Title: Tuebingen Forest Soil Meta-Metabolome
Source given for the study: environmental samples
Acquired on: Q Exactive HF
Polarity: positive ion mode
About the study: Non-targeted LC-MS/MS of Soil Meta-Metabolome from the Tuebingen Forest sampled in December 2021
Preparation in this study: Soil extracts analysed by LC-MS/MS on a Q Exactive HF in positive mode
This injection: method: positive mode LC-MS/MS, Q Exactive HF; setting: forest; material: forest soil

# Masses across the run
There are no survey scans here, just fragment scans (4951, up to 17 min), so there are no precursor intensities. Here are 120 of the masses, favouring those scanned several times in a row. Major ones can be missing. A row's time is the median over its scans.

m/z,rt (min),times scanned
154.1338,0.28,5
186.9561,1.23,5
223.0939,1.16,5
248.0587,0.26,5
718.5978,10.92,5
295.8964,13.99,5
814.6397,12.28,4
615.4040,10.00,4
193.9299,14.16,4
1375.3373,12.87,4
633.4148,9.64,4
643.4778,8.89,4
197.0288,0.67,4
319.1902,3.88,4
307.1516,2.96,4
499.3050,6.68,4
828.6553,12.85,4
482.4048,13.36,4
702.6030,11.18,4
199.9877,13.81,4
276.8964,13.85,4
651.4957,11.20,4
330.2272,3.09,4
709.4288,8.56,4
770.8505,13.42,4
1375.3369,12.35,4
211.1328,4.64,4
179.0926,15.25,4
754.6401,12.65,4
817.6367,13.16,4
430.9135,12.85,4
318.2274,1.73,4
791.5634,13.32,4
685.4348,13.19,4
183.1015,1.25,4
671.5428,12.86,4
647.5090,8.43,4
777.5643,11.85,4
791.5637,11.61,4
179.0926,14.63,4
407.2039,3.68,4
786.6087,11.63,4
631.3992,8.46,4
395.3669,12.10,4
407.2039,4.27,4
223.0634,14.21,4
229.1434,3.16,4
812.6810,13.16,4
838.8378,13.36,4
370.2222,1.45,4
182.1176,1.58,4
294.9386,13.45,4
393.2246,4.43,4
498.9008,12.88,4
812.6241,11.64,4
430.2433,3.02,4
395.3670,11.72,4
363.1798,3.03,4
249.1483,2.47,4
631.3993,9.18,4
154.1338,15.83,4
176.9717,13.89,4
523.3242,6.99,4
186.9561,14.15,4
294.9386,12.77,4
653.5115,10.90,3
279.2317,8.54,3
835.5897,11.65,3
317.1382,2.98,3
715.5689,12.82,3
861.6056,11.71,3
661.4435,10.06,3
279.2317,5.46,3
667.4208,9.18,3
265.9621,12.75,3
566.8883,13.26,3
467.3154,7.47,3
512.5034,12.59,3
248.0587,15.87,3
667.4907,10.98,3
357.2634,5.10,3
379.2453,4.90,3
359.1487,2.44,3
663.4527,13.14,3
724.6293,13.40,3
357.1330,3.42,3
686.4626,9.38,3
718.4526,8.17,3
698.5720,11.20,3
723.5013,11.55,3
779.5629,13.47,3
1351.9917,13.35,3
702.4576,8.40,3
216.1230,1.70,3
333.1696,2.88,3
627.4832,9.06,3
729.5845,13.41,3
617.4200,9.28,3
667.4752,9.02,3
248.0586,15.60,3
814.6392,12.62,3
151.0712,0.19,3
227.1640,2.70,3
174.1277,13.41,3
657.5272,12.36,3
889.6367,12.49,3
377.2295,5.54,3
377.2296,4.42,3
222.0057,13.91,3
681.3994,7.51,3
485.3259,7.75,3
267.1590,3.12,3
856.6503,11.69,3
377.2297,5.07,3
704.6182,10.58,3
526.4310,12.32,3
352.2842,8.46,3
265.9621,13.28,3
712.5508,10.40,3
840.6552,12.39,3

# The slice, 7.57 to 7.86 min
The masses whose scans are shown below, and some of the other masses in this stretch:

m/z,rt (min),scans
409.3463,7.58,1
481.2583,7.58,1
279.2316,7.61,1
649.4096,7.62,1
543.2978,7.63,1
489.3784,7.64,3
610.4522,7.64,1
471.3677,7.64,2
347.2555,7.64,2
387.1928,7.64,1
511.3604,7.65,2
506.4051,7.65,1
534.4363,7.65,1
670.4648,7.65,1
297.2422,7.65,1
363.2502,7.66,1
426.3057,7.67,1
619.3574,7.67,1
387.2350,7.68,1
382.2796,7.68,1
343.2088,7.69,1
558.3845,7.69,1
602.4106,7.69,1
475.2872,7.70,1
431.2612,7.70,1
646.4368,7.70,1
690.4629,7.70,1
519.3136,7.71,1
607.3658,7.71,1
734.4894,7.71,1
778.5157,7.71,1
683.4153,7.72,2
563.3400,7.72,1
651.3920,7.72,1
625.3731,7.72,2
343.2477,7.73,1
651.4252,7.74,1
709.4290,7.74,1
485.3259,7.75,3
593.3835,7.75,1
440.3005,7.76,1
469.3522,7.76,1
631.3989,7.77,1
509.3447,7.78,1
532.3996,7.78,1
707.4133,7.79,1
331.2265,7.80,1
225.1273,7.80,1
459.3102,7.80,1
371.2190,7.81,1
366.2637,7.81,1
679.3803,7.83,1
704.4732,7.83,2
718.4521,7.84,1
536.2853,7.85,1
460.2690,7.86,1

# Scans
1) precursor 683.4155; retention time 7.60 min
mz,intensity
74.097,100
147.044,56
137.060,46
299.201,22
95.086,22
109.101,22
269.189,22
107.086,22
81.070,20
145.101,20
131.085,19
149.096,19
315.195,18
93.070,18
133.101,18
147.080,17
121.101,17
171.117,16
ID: Fragments with one fitting formula: 109.101 C8H13+, 107.086 C8H11+, 95.086 C7H11+, 93.070 C7H9+, 81.070 C6H9+.

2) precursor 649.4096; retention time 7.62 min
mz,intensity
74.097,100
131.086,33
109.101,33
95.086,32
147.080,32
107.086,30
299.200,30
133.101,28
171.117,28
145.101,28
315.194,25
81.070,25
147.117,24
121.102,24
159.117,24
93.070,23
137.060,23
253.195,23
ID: Fragments with one fitting formula: 137.060 C8H9O2+, 109.101 C8H13+, 107.086 C8H11+, 95.086 C7H11+, 93.070 C7H9+, 74.097 C4H12N+.

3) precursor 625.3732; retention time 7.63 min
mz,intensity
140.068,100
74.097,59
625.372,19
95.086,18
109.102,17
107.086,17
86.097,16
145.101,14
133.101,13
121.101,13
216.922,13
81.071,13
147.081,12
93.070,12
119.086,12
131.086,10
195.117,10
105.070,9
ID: Fragments with one fitting formula: 119.086 C9H11+, 109.102 C8H13+, 107.086 C8H11+, 105.070 C8H9+, 95.086 C7H11+, 93.070 C7H9+, 86.097 C5H12N+. Often a marker: 86.097 (leucine or isoleucine immonium); isomers are possible.

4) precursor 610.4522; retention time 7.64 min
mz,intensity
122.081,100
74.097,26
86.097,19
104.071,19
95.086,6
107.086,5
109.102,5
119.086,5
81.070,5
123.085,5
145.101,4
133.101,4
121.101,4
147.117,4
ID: Tentative formulas, best first: C31H64NO10+ 0.68. If C31H64NO10+: fragments: 119.086 C9H11+, 109.102 C8H13+, 107.086 C8H11+, 95.086 C7H11+, 81.070 C6H9+.

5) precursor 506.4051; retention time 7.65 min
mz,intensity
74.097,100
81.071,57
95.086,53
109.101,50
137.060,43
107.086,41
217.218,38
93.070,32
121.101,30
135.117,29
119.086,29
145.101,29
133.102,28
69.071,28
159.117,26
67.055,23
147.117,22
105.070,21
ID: Fragments with one fitting formula: 137.060 C8H9O2+, 119.086 C9H11+, 109.101 C8H13+, 107.086 C8H11+, 105.070 C8H9+, 95.086 C7H11+, 93.070 C7H9+, 67.055 C5H7+.

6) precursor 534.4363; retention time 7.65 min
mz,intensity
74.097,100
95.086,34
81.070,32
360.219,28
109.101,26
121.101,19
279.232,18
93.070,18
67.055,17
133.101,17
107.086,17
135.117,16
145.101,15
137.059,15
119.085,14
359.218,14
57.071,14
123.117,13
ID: Tentative formulas, best first: C29H60NO7+ 0.75. If C29H60NO7+: assigned ions: 279.232 C18H31O2+, 137.059 C8H9O2+, 119.085 C9H11+, 109.101 C8H13+, 107.086 C8H11+, 95.086 C7H11+, 93.070 C7H9+, 81.070 C6H9+, 67.055 C5H7+, 57.071 C4H9+.

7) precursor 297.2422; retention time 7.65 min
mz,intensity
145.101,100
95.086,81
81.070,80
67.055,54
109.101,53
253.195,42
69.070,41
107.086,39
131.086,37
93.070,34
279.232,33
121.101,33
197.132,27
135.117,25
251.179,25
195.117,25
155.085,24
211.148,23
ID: Tentatively the lipid FA 18:1;O2 (C18H34O4, [M+H-H2O]+).
Annotated peaks:
67.055 = C5H7+
69.070 = C5H9+
81.070 = C6H9+
93.070 = C7H9+
95.086 = C7H11+
107.086 = C8H11+
109.101 = C8H13+
279.232 = C18H31O2+ (loss of H2O)

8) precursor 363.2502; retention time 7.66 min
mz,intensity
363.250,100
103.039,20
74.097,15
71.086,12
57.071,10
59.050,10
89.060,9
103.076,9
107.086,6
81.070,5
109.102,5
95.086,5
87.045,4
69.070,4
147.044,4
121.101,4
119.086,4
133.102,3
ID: C20H36NaO4+; most likely C20H36O4 as [M+Na]+. No structure assigned. A better scan would help confirm this.
Annotated peaks:
57.071 = C4H9+
59.050 = C3H7O+
69.070 = C5H9+
71.086 = C5H11+
81.070 = C6H9+
87.045 = C4H7O2+
95.086 = C7H11+
103.039 = C4H7O3+
103.076 = C5H11O2+
107.086 = C8H11+
109.102 = C8H13+
119.086 = C9H11+
363.250 = C20H36NaO4+ precursor

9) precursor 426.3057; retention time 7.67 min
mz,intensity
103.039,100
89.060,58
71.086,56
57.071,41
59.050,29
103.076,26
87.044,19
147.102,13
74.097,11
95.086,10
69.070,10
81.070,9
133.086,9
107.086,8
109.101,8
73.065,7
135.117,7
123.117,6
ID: C20H44NO8+; most likely C20H40O8 as [M+NH4]+. No structure assigned. Likely class: Carboxylic acids and derivatives.
Ranked candidates for C20H40O8 [M+NH4]+:
CCCCCCCCOCCOCCOCCOCCOCCOCC(=O)O, p=0.44
not listed, p=0.56
Annotated peaks:
57.071 = C4H9+
59.050 = C3H7O+
69.070 = C5H9+
71.086 = C5H11+
73.065 = C4H9O+
81.070 = C6H9+
87.044 = C4H7O2+
89.060 = C4H9O2+
95.086 = C7H11+
103.039 = C4H7O3+
103.076 = C5H11O2+
107.086 = C8H11+
109.101 = C8H13+
147.102 = C7H15O3+

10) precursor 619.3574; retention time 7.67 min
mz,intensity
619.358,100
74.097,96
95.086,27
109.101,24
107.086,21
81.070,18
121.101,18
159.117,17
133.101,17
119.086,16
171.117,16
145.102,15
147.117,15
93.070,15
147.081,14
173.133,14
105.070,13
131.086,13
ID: Fragments with one fitting formula: 119.086 C9H11+, 109.101 C8H13+, 107.086 C8H11+, 105.070 C8H9+, 95.086 C7H11+, 93.070 C7H9+, 81.070 C6H9+.

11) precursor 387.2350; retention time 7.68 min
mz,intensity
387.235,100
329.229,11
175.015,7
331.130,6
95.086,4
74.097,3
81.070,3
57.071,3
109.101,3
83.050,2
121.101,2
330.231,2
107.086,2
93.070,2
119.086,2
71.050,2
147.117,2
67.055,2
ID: Tentative composition C18H36NaO7+. A better scan would help confirm this.
Annotated peaks:
57.071 = C4H9+
67.055 = C5H7+
71.050 = C4H7O+
81.070 = C6H9+
83.050 = C5H7O+
93.070 = C7H9+
95.086 = C7H11+
107.086 = C8H11+
109.101 = C8H13+
119.086 = C9H11+
329.229 = C16H34NaO5+ (loss of C2H2O2)
387.235 = C18H36NaO7+ precursor

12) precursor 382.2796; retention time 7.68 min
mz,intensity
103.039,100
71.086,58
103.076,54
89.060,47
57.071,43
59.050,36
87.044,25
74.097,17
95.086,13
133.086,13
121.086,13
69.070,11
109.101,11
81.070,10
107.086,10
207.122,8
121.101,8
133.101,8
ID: C18H40NO7+; most likely C18H36O7 as [M+NH4]+. No structure assigned.
Ranked candidates for C18H36O7 [M+NH4]+:
2-[2-[2-[2-(2-octoxyethoxy)ethoxy]ethoxy]ethoxy]acetic acid, CCCCCCCCOCCOCCOCCOCCOCC(=O)O, p=0.49
CCCCOCCOCCOCCOCCOCC(=O)OC(C)(C)C, p=0.16
not listed, p=0.35
Annotated peaks:
57.071 = C4H9+
59.050 = C3H7O+
69.070 = C5H9+
71.086 = C5H11+
81.070 = C6H9+
87.044 = C4H7O2+
89.060 = C4H9O2+
95.086 = C7H11+
103.039 = C4H7O3+
103.076 = C5H11O2+
107.086 = C8H11+
109.101 = C8H13+
207.122 = C9H19O5+

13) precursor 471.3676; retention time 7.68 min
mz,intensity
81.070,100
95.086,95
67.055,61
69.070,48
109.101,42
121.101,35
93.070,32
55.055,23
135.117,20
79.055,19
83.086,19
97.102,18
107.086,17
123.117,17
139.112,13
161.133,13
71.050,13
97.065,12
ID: C27H51O6+; most likely C27H50O6 as [M+H]+. No structure assigned.
Annotated peaks:
55.055 = C4H7+
67.055 = C5H7+
69.070 = C5H9+
71.050 = C4H7O+
79.055 = C6H7+
81.070 = C6H9+
83.086 = C6H11+
93.070 = C7H9+
95.086 = C7H11+
97.065 = C6H9O+
97.102 = C7H13+
107.086 = C8H11+
109.101 = C8H13+
139.112 = C9H15O+
161.133 = C12H17+

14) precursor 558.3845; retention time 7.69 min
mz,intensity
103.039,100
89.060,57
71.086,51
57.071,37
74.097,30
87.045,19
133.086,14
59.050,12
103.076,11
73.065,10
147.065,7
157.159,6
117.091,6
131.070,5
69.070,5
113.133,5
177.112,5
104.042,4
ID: The ion is C26H56NO11+.
Annotated peaks:
57.071 = C4H9+
59.050 = C3H7O+
69.070 = C5H9+
71.086 = C5H11+
73.065 = C4H9O+
87.045 = C4H7O2+
89.060 = C4H9O2+
103.039 = C4H7O3+
103.076 = C5H11O2+
113.133 = C8H17+
117.091 = C6H13O2+
131.070 = C6H11O3+
147.065 = C6H11O4+
157.159 = C10H21O+
177.112 = C8H17O4+

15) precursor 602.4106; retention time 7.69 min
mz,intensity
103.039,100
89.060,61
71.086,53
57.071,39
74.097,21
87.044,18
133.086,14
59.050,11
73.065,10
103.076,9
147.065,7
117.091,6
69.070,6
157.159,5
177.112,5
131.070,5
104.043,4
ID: The ion is C28H60NO12+. Likely class: Carboxylic acids and derivatives.
Annotated peaks:
57.071 = C4H9+
59.050 = C3H7O+
69.070 = C5H9+
71.086 = C5H11+
73.065 = C4H9O+
87.044 = C4H7O2+
89.060 = C4H9O2+
103.039 = C4H7O3+
103.076 = C5H11O2+
117.091 = C6H13O2+
131.070 = C6H11O3+
147.065 = C6H11O4+
157.159 = C10H21O+
177.112 = C8H17O4+

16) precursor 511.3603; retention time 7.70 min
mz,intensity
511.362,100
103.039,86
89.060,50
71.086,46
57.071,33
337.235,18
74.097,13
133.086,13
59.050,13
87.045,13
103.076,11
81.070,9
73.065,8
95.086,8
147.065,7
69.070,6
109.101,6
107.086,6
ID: Fragments with one fitting formula: 147.065 C6H11O4+, 109.101 C8H13+, 107.086 C8H11+, 103.076 C5H11O2+, 103.039 C4H7O3+, 95.086 C7H11+, 89.060 C4H9O2+, 87.045 C4H7O2+, 81.070 C6H9+, 71.086 C5H11+. Often a marker: 89.060 (polyethylene glycol unit); isomers are possible.

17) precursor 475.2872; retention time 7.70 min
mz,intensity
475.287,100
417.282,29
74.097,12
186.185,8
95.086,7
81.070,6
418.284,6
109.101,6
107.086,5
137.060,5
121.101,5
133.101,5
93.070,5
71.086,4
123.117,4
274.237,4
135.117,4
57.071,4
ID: C22H44NaO9+; most likely C22H44O9 as [M+Na]+. No structure assigned. Another ion of the same compound would help confirm this.
Annotated peaks:
57.071 = C4H9+
71.086 = C5H11+
81.070 = C6H9+
93.070 = C7H9+
95.086 = C7H11+
107.086 = C8H11+
109.101 = C8H13+
137.060 = C8H9O2+
417.282 = C20H42NaO7+ (loss of C2H2O2)
475.287 = C22H44NaO9+ precursor

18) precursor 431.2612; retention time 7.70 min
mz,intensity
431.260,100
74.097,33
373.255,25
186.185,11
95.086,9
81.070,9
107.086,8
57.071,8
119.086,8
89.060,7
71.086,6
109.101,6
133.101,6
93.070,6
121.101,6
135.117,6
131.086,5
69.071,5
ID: Elutes with scan 9, and the two masses fit one molecule, C20H40O8, as [M+NH4]+ there and [M+Na]+ here. So this ion is probably C20H40NaO8+.
Annotated peaks:
57.071 = C4H9+
69.071 = C5H9+
71.086 = C5H11+
81.070 = C6H9+
89.060 = C4H9O2+
93.070 = C7H9+
95.086 = C7H11+
107.086 = C8H11+
109.101 = C8H13+
119.086 = C9H11+
431.260 = C20H40NaO8+ precursor

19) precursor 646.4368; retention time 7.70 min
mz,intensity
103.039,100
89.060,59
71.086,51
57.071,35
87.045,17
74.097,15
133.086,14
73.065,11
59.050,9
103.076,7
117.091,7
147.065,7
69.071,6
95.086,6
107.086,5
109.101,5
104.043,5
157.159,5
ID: [M+NH4]+ of C30H60O13; best candidate, uncertain: CCCCCCCCOCCOCCOCCOCCOCCOCCOCCOCCOCCOCCOCC(=O)O. Likely class: Carboxylic acids and derivatives.
Ranked candidates for C30H60O13 [M+NH4]+:
CCCCCCCCOCCOCCOCCOCCOCCOCCOCCOCCOCCOCCOCC(=O)O, p=0.62
not listed, p=0.38
Annotated peaks:
57.071 = C4H9+
59.050 = C3H7O+
69.071 = C5H9+
71.086 = C5H11+
73.065 = C4H9O+
87.045 = C4H7O2+
89.060 = C4H9O2+
95.086 = C7H11+
103.039 = C4H7O3+
103.076 = C5H11O2+
107.086 = C8H11+
109.101 = C8H13+
117.091 = C6H13O2+
147.065 = C6H11O4+
157.159 = C10H21O+

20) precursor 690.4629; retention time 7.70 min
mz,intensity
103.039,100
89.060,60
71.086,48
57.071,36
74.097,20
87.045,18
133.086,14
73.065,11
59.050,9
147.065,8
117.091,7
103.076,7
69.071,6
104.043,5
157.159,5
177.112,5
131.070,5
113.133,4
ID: The ion is C32H68NO14+. Likely class: Carboxylic acids and derivatives.
Annotated peaks:
57.071 = C4H9+
59.050 = C3H7O+
69.071 = C5H9+
71.086 = C5H11+
73.065 = C4H9O+
87.045 = C4H7O2+
89.060 = C4H9O2+
103.039 = C4H7O3+
103.076 = C5H11O2+
113.133 = C8H17+
117.091 = C6H13O2+
131.070 = C6H11O3+
147.065 = C6H11O4+
157.159 = C10H21O+
177.112 = C8H17O4+

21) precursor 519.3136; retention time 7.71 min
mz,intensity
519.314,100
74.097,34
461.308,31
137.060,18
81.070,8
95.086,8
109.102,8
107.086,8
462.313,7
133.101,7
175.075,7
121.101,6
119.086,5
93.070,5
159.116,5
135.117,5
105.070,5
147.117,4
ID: The ion is C24H48NaO10+. Another ion of the same compound would help confirm this.
Annotated peaks:
81.070 = C6H9+
93.070 = C7H9+
95.086 = C7H11+
105.070 = C8H9+
107.086 = C8H11+
109.102 = C8H13+
119.086 = C9H11+
137.060 = C8H9O2+
175.075 = C11H11O2+
461.308 = C22H46NaO8+ (loss of C2H2O2)
519.314 = C24H48NaO10+ precursor

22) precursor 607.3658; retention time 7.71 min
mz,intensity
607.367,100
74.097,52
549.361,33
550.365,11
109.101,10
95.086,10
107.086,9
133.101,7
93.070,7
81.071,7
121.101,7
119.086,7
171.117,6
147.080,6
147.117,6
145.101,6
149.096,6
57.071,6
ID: Tentative composition C28H56NaO12+. Another ion of the same compound would help confirm this.
Annotated peaks:
57.071 = C4H9+
81.071 = C6H9+
93.070 = C7H9+
95.086 = C7H11+
107.086 = C8H11+
109.101 = C8H13+
119.086 = C9H11+
147.080 = C10H11O+
549.361 = C26H54NaO10+ (loss of C2H2O2)
607.367 = C28H56NaO12+ precursor

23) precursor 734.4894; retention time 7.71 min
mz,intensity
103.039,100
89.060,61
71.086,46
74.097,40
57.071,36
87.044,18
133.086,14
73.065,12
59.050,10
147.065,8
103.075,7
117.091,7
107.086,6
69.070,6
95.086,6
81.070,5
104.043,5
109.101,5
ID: The ion is C34H72NO15+. Likely class: Carboxylic acids and derivatives.
Annotated peaks:
57.071 = C4H9+
59.050 = C3H7O+
69.070 = C5H9+
71.086 = C5H11+
73.065 = C4H9O+
81.070 = C6H9+
87.044 = C4H7O2+
89.060 = C4H9O2+
95.086 = C7H11+
103.039 = C4H7O3+
103.075 = C5H11O2+
107.086 = C8H11+
109.101 = C8H13+
117.091 = C6H13O2+
147.065 = C6H11O4+

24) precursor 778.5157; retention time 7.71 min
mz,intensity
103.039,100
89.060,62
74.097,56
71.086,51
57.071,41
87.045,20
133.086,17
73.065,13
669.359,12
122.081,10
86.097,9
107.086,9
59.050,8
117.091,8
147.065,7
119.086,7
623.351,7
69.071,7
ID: Tentative composition C36H76NO16+.
Annotated peaks:
57.071 = C4H9+
59.050 = C3H7O+
69.071 = C5H9+
71.086 = C5H11+
73.065 = C4H9O+
87.045 = C4H7O2+
89.060 = C4H9O2+
103.039 = C4H7O3+
107.086 = C8H11+
117.091 = C6H13O2+
119.086 = C9H11+
147.065 = C6H11O4+

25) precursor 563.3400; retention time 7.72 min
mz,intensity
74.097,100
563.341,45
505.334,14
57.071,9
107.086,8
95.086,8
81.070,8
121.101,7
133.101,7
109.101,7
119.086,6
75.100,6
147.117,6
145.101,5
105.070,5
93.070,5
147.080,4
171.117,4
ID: The ion is C26H52NaO11+. A better scan would help confirm this. Much of the strong signal is not assigned to this ion.

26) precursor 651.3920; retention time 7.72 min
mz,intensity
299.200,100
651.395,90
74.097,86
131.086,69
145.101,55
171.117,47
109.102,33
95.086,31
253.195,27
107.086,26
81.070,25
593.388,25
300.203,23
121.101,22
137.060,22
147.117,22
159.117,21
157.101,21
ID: Elutes with scan 19, and the two masses fit one molecule, C30H60O13, as [M+NH4]+ there and [M+Na]+ here. That would make the ion C30H60NaO13+.
Annotated peaks:
81.070 = C6H9+
95.086 = C7H11+
107.086 = C8H11+
109.102 = C8H13+
137.060 = C8H9O2+
253.195 = C19H25+
299.200 = C20H27O2+
593.388 = C28H58NaO11+ (loss of C2H2O2)
651.395 = C30H60NaO13+ precursor

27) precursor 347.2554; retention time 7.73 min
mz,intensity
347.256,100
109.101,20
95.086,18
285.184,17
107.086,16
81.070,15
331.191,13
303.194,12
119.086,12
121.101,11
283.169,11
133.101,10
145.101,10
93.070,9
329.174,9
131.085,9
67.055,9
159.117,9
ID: Tentative composition C20H36NaO3+. A better scan would help confirm this.
Annotated peaks:
67.055 = C5H7+
81.070 = C6H9+
93.070 = C7H9+
95.086 = C7H11+
107.086 = C8H11+
109.101 = C8H13+
119.086 = C9H11+
303.194 = C17H28NaO3+ (loss of C3H8)
347.256 = C20H36NaO3+ precursor

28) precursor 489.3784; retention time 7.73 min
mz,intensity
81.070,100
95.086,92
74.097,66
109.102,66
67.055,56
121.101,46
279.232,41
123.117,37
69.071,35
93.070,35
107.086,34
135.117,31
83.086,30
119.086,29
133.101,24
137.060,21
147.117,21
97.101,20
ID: Tentative composition C27H53O7+. Another ion of the same compound would help confirm this.
Annotated peaks:
67.055 = C5H7+
69.071 = C5H9+
81.070 = C6H9+
83.086 = C6H11+
93.070 = C7H9+
95.086 = C7H11+
97.101 = C7H13+
107.086 = C8H11+
109.102 = C8H13+
119.086 = C9H11+
137.060 = C8H9O2+

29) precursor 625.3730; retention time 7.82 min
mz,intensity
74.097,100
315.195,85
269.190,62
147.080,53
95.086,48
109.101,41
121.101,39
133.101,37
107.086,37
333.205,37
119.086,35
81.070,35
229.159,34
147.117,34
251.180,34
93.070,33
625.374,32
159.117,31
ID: Fragments with one fitting formula: 119.086 C9H11+, 109.101 C8H13+, 107.086 C8H11+, 95.086 C7H11+, 93.070 C7H9+, 81.070 C6H9+, 74.097 C4H12N+.

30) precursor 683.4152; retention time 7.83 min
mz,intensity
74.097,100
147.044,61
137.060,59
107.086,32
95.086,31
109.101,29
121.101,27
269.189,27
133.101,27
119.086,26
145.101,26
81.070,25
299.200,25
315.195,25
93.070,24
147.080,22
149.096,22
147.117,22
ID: Fragments with one fitting formula: 119.086 C9H11+, 109.101 C8H13+, 107.086 C8H11+, 95.086 C7H11+, 93.070 C7H9+, 81.070 C6H9+, 74.097 C4H12N+.

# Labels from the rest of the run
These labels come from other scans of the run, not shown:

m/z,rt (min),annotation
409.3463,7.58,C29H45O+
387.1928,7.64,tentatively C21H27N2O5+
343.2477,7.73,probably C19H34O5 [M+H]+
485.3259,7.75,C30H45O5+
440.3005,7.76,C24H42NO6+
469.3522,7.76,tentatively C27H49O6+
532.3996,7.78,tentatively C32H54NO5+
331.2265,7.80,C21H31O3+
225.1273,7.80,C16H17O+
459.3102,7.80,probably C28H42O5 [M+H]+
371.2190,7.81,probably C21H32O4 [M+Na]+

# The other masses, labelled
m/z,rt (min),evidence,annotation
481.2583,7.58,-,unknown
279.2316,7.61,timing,probably [M+H-2H2O]+ of the molecule that gives 297.2422 (tentatively FA 18:1;O2)
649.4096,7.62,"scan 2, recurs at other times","unknown (perhaps background, or a peak's tail)"
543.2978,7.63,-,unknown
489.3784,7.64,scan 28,tentatively C27H53O7+
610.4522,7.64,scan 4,unknown
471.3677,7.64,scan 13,probably C27H50O6 [M+H]+
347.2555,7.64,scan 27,tentatively C20H36NaO3+
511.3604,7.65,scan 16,unknown
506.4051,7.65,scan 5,unknown
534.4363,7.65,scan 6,unknown
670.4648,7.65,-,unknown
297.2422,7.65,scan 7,"tentatively FA 18:1;O2, C18H34O4 [M+H-H2O]+"
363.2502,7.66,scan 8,probably C20H36O4 [M+Na]+
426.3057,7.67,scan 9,probably C20H40O8 [M+NH4]+
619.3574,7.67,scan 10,unknown
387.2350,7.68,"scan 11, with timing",probably [M+Na]+ of the molecule that gives 382.2796 (C18H36O7)
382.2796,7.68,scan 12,probably C18H36O7 [M+NH4]+
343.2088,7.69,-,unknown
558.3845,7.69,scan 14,C26H56NO11+
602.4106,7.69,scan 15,C28H60NO12+
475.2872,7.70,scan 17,probably C22H44O9 [M+Na]+
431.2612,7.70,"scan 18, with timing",probably [M+Na]+ of the molecule that gives 426.3057 (C20H40O8)
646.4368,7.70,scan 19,"tentatively CCCCCCCCOCCOCCOCCOCCOCCOCCOCCOCCOCCOCCOCC(=O)O, C30H60O13 [M+NH4]+, usually a lab contaminant"
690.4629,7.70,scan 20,C32H68NO14+
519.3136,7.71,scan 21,probably C24H48NaO10+
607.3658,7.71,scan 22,tentatively C28H56NaO12+
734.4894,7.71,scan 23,C34H72NO15+
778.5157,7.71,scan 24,tentatively C36H76NO16+
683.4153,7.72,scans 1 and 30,unknown
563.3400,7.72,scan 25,probably C26H52NaO11+ (the spectrum may be mixed)
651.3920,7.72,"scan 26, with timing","probably [M+Na]+ of the molecule that gives 646.4368 (C30H60O13), usually a lab contaminant"
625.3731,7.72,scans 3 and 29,unknown
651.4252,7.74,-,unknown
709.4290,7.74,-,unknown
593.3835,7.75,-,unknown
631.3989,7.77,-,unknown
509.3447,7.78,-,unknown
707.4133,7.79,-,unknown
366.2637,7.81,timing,probably [M+NH4]+ of the molecule that gives 371.2190 (C21H32O4)
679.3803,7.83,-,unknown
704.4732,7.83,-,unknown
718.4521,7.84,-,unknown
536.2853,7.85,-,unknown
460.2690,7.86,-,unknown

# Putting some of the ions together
- At 7.65 min, 2 masses probably come from one molecule, tentatively FA 18:1;O2 (C18H34O4): 297.2422 [M+H-H2O]+ and 279.2316 [M+H-2H2O]+.
- At 7.67 min, 2 masses probably come from one molecule, C20H40O8: 426.3057 [M+NH4]+ and 431.2612 [M+Na]+.
- At 7.68 min, 2 masses probably come from one molecule, C18H36O7: 382.2796 [M+NH4]+ and 387.2350 [M+Na]+.
- At 7.70 min, 2 masses probably come from one molecule, tentatively CCCCCCCCOCCOCCOCCOCCOCCOCCOCCOCCOCCOCCOCC(=O)O (C30H60O13), usually a lab contaminant: 646.4368 [M+NH4]+ and 651.3920 [M+Na]+.
- At 7.81 min, 2 masses probably come from one molecule, C21H32O4: 371.2190 [M+Na]+ and 366.2637 [M+NH4]+.